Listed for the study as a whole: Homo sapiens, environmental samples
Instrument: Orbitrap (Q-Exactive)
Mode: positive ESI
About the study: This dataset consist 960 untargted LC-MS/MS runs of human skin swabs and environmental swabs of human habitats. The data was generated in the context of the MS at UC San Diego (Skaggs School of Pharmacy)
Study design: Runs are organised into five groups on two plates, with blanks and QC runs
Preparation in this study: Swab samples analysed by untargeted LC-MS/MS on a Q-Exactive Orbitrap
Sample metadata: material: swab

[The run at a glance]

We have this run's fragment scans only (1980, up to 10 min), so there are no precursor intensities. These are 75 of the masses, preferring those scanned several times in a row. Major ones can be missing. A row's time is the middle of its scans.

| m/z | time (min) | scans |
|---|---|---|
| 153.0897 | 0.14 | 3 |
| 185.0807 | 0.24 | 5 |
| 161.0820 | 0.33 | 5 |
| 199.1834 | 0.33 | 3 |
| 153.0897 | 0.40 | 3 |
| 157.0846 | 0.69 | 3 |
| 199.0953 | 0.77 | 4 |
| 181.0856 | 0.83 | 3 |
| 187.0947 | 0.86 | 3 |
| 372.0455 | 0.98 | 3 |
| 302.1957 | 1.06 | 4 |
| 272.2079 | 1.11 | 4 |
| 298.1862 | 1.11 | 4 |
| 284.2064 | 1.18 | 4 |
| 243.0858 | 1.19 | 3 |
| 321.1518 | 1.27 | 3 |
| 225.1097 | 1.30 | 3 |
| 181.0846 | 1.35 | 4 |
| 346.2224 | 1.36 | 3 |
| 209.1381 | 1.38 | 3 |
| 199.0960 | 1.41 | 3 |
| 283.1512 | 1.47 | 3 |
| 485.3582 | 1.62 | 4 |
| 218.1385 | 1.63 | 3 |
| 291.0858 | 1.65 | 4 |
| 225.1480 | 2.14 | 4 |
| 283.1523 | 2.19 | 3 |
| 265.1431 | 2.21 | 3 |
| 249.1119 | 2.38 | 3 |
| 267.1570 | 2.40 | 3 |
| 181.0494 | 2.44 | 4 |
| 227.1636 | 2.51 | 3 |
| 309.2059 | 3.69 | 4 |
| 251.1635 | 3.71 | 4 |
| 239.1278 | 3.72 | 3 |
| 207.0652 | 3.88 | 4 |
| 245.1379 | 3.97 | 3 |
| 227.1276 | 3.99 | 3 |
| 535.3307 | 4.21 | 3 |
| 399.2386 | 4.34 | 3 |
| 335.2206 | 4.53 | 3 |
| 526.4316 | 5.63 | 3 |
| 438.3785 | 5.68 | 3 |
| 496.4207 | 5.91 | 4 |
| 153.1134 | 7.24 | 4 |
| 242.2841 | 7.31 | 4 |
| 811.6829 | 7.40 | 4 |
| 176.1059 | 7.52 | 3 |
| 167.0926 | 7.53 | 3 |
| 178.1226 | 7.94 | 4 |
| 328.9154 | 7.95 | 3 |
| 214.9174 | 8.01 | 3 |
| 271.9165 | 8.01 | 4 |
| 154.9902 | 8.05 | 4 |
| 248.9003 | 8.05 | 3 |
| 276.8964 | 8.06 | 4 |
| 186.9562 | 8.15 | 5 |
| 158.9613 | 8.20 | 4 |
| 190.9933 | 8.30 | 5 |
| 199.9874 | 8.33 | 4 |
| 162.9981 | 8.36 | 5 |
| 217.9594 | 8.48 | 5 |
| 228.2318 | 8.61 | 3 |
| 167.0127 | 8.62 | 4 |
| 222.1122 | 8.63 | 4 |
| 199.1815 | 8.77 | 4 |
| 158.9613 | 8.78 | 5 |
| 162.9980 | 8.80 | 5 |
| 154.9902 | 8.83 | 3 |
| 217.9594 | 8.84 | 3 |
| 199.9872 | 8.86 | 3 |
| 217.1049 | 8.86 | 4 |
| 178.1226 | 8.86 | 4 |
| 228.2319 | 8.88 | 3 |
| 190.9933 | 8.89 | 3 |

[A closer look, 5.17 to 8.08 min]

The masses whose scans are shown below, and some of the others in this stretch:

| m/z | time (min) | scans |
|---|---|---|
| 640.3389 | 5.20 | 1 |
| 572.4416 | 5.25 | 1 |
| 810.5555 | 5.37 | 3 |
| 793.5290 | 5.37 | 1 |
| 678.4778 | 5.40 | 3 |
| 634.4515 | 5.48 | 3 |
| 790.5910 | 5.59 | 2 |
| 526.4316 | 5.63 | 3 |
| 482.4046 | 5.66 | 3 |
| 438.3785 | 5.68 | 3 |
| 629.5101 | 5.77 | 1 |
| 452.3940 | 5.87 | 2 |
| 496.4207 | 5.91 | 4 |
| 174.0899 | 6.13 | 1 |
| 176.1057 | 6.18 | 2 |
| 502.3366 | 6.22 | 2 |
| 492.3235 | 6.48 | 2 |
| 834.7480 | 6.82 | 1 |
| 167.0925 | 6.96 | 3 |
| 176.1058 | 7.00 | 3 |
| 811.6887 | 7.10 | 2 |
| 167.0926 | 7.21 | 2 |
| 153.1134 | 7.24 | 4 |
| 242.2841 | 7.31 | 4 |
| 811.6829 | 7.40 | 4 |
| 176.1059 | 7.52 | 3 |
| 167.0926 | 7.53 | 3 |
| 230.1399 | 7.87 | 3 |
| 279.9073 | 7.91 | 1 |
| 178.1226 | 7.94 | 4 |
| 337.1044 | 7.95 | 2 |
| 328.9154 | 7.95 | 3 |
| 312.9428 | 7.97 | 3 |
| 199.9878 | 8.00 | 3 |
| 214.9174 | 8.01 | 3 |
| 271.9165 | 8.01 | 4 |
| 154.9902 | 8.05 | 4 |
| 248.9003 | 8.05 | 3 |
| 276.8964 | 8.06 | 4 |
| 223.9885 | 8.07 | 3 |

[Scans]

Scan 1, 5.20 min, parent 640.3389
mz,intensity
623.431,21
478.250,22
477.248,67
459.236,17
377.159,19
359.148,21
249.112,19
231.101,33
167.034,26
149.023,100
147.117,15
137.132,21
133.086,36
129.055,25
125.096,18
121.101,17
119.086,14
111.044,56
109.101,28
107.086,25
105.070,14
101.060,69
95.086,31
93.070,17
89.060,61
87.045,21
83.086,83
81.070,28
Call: Fragments with one fitting formula: 147.117 C11H15+, 137.132 C10H17+, 129.055 C6H9O3+, 125.096 C8H13O+, 121.101 C9H13+, 119.086 C9H11+, 111.044 C6H7O2+, 109.101 C8H13+, 107.086 C8H11+, 105.070 C8H9+, 101.060 C5H9O2+, 95.086 C7H11+, 93.070 C7H9+, 89.060 C4H9O2+, 87.045 C4H7O2+, 83.086 C6H11+, 81.070 C6H9+. Formula: undetermined. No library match.

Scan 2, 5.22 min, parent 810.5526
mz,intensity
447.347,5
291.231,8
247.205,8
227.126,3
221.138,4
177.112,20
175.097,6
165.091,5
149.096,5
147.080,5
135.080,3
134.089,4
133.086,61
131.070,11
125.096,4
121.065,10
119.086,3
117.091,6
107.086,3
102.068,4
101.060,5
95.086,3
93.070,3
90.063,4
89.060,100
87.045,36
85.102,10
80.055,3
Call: Tentatively CCCCCCCCCc1ccc(OCCOCCOCCOCCOCCOCCOCCOCCOCCOCCOCCOCCOCCO)cc1 or a related isomer (C41H76O14, [M+NH4]+). Estimated probability 0.52.
Peaks:
  85.102 C6H13+
  87.045 C4H7O2+
  89.060 C4H9O2+
  101.060 C5H9O2+
  117.091 C6H13O2+
  121.065 C8H9O+
  131.070 C6H11O3+
  147.080 C10H11O+
  149.096 C10H13O+
  165.091 C10H13O2+
  175.097 C8H15O4+
  177.112 C8H17O4+
  221.138 C10H21O5+
  247.205 C17H27O+
  291.231 C19H31O2+
Possible structures for C41H76O14 [M+NH4]+ (probability):
  23% CCCCCCCCCc1ccc(OCCOCCOCCOCCOCCOCCOCCOCCOCCOCCOCCOCCOCCO)cc1
  5% CCCCCCC(C)(C)c1ccc(OCCOCCOCCOCCOCCOCCOCCOCCOCCOCCOCCOCCOCCO)cc1
  5% CCC(C)CCC(CC)c1ccc(OCCOCCOCCOCCOCCOCCOCCOCCOCCOCCOCCOCCOCCO)cc1
  3% CCCCCC(C)(CC)c1ccc(OCCOCCOCCOCCOCCOCCOCCOCCOCCOCCOCCOCCOCCO)cc1
  64% something else

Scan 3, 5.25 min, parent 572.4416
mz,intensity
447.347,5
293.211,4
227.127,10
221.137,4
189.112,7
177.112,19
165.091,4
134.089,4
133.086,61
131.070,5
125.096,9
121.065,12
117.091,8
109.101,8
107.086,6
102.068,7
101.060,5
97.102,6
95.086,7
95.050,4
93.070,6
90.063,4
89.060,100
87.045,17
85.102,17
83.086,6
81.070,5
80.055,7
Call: Fragments with one fitting formula: 125.096 C8H13O+, 121.065 C8H9O+, 117.091 C6H13O2+, 109.101 C8H13+, 107.086 C8H11+, 97.102 C7H13+, 95.086 C7H11+, 93.070 C7H9+, 89.060 C4H9O2+, 87.045 C4H7O2+, 85.102 C6H13+, 83.086 C6H11+, 81.070 C6H9+. Formula: undetermined. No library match.

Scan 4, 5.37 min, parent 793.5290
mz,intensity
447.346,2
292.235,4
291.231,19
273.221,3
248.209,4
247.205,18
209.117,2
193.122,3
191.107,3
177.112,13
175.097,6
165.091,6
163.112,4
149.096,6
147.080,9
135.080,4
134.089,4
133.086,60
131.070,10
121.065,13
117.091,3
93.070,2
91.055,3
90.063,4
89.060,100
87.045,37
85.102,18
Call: Comes out with scan 2, and together they fit one molecule, C41H76O14, as [M+NH4]+ there and [M+H]+ here. Tentatively CCCCCCCCCc1ccc(OCCOCCOCCOCCOCCOCCOCCOCCOCCOCCOCCOCCOCCO)cc1 or a related isomer (C41H76O14, [M+H]+). Estimated probability 0.52. Likely class: Phenol ethers.
Peaks:
  85.102 C6H13+
  87.045 C4H7O2+
  89.060 C4H9O2+
  121.065 C8H9O+
  131.070 C6H11O3+
  147.080 C10H11O+
  149.096 C10H13O+
  165.091 C10H13O2+
  175.097 C8H15O4+
  177.112 C8H17O4+
  247.205 C17H27O+
  291.231 C19H31O2+
Possible structures for C41H76O14 [M+H]+ (probability):
  31% CCCCCCCCCc1ccc(OCCOCCOCCOCCOCCOCCOCCOCCOCCOCCOCCOCCOCCO)cc1
  5% CCC(C)CCC(CC)c1ccc(OCCOCCOCCOCCOCCOCCOCCOCCOCCOCCOCCOCCOCCO)cc1
  3% CCCCCCC(C)(C)c1ccc(OCCOCCOCCOCCOCCOCCOCCOCCOCCOCCOCCOCCOCCO)cc1
  61% something else

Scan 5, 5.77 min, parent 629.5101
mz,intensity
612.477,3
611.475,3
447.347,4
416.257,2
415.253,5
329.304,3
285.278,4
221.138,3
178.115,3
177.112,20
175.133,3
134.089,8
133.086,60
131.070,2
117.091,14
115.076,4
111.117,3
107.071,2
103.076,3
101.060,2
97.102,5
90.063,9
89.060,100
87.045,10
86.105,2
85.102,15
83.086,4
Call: Fragments with one fitting formula: 117.091 C6H13O2+, 89.060 C4H9O2+, 87.045 C4H7O2+, 85.102 C6H13+. Candidate ion formulas, none certain: C35H69N2O7+, score 0.28. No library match.

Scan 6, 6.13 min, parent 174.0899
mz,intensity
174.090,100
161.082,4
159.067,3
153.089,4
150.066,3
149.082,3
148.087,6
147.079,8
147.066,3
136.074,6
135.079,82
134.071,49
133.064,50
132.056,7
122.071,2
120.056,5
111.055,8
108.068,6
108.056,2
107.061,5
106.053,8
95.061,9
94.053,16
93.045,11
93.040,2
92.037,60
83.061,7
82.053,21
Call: Precursor loses HCN to 147.079. Fragments with one fitting formula: 161.082 C8H9N4+, 134.071 C7H8N3+, 132.056 C7H6N3+, 120.056 C6H6N3+, 107.061 C6H7N2+, 95.061 C5H7N2+. Formula: undetermined. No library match.

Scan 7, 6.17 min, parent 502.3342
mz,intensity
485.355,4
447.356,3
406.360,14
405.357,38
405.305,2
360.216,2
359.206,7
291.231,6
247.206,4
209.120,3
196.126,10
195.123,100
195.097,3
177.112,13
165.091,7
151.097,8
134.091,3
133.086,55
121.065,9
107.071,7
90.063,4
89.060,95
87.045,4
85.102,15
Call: Best ion formula, uncertain: C22H44N7O6+. The call may need more than this one scan. Estimated probability 0.56.
Peaks:
  85.102 C6H13+
  87.045 C4H7O2+
  107.071 C4H11O3+
  121.065 C8H9O+
  151.097 C6H15O4+
  165.091 C10H13O2+
  195.123 C8H19O5+

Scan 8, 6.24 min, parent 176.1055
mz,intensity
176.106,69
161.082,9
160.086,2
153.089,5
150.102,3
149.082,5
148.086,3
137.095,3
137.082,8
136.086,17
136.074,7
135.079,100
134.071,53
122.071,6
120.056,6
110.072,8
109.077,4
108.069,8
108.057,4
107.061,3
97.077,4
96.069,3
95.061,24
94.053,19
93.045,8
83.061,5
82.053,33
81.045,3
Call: Fragments with one fitting formula: 161.082 C8H9N4+, 149.082 C7H9N4+, 137.082 C6H9N4+, 134.071 C7H8N3+, 122.071 C6H8N3+, 120.056 C6H6N3+, 110.072 C5H8N3+. Formula: undetermined. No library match.

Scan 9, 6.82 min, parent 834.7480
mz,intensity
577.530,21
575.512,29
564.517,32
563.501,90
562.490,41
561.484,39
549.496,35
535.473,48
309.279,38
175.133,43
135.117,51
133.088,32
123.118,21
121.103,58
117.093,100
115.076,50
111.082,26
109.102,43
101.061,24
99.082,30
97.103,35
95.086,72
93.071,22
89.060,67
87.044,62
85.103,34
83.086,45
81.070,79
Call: Fragments with one fitting formula: 135.117 C10H15+, 115.076 C6H11O2+, 109.102 C8H13+, 95.086 C7H11+, 89.060 C4H9O2+, 87.044 C4H7O2+, 83.086 C6H11+, 81.070 C6H9+. Formula: undetermined. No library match.

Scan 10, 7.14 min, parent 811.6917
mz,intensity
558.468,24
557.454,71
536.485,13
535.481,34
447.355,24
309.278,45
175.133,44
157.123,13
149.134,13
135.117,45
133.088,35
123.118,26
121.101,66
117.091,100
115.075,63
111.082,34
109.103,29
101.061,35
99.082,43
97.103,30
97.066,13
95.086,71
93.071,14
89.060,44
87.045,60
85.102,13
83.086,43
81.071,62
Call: Fragments with one fitting formula: 135.117 C10H15+, 121.101 C9H13+, 117.091 C6H13O2+, 115.075 C6H11O2+, 95.086 C7H11+, 89.060 C4H9O2+, 87.045 C4H7O2+, 83.086 C6H11+. Formula: undetermined. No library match.

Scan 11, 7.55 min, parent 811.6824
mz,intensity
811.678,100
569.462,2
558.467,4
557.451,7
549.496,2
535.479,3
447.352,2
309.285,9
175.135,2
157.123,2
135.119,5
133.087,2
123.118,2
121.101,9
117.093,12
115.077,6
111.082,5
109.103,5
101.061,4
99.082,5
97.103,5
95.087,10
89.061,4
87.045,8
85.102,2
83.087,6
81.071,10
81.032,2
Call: Best ion formula, uncertain: C52H91O6+. A better scan would help confirm this.

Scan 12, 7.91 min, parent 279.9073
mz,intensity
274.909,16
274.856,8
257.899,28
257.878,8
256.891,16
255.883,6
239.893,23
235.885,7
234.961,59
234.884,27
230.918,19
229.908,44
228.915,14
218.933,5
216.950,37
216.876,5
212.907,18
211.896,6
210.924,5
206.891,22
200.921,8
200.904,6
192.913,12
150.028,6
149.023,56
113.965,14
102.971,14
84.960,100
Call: Likely inorganic or metal-containing ion. Estimated probability 0.80.

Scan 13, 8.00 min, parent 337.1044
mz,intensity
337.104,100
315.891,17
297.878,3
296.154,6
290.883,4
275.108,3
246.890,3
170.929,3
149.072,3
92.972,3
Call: Best ion formula, uncertain: C18H18NaO5+. This ion alone may not settle the call.

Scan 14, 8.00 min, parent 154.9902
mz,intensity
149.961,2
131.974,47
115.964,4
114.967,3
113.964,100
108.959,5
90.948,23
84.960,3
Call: Likely inorganic or metal-containing ion. Estimated probability 0.80.

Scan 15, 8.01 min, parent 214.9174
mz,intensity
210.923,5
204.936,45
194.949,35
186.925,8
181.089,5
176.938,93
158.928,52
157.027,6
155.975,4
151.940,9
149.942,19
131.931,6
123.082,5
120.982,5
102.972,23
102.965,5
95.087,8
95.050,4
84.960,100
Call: Likely inorganic or metal-containing ion. Estimated probability 0.80.

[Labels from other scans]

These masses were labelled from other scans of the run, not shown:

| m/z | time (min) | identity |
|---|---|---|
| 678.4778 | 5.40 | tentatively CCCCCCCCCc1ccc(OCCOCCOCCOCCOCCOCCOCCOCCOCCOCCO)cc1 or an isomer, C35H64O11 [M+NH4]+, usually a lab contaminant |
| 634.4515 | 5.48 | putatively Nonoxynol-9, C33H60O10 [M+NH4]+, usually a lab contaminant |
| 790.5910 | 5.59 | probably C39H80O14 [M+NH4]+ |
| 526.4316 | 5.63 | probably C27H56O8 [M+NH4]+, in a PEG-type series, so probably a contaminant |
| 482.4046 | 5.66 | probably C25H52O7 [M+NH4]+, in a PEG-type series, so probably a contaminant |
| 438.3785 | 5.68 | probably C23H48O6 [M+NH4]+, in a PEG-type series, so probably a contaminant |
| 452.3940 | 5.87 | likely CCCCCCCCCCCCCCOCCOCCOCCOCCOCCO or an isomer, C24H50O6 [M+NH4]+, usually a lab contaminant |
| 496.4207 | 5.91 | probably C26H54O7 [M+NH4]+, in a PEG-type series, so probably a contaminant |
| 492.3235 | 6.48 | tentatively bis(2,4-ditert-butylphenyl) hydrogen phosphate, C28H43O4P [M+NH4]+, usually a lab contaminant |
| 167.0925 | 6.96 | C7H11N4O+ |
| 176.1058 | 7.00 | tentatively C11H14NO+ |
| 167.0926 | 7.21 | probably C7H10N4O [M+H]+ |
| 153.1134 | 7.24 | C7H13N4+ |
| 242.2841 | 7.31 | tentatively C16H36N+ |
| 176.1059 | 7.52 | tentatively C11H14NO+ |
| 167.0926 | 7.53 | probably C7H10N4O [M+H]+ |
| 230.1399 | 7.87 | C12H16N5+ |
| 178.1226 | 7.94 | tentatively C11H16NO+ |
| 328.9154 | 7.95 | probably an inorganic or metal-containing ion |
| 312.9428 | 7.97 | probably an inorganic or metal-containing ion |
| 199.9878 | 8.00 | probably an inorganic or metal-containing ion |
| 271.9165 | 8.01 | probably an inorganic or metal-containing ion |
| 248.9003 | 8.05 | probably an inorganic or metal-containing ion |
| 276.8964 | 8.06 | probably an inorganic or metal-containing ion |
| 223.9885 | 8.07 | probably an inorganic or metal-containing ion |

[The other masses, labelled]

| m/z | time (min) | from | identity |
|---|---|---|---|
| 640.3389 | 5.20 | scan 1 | unknown |
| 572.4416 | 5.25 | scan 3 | unknown |
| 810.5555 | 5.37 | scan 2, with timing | probably [M+NH4]+ of the molecule that gives 793.5290 (C41H76O14), usually a lab contaminant |
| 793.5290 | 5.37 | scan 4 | tentatively CCCCCCCCCc1ccc(OCCOCCOCCOCCOCCOCCOCCOCCOCCOCCOCCOCCOCCO)cc1 or an isomer, C41H76O14 [M+H]+, usually a lab contaminant |
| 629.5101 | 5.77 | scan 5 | unknown |
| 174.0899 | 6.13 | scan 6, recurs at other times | unknown (perhaps background, or a peak's tail) |
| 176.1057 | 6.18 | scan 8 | unknown |
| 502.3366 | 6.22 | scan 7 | tentatively C22H44N7O6+ |
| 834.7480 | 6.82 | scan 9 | unknown |
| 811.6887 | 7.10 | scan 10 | unknown |
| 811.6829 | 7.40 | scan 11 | tentatively C52H91O6+ |
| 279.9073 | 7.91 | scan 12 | probably an inorganic or metal-containing ion |
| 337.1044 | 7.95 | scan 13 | tentatively C18H18NaO5+ |
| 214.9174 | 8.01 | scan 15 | probably an inorganic or metal-containing ion |
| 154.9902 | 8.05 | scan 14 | probably an inorganic or metal-containing ion |

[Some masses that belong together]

- At 5.37 min, 2 masses probably come from one molecule, tentatively CCCCCCCCCc1ccc(OCCOCCOCCOCCOCCOCCOCCOCCOCCOCCOCCOCCOCCO)cc1 or an isomer (C41H76O14), usually a lab contaminant: 793.5290 [M+H]+ and 810.5555 [M+NH4]+.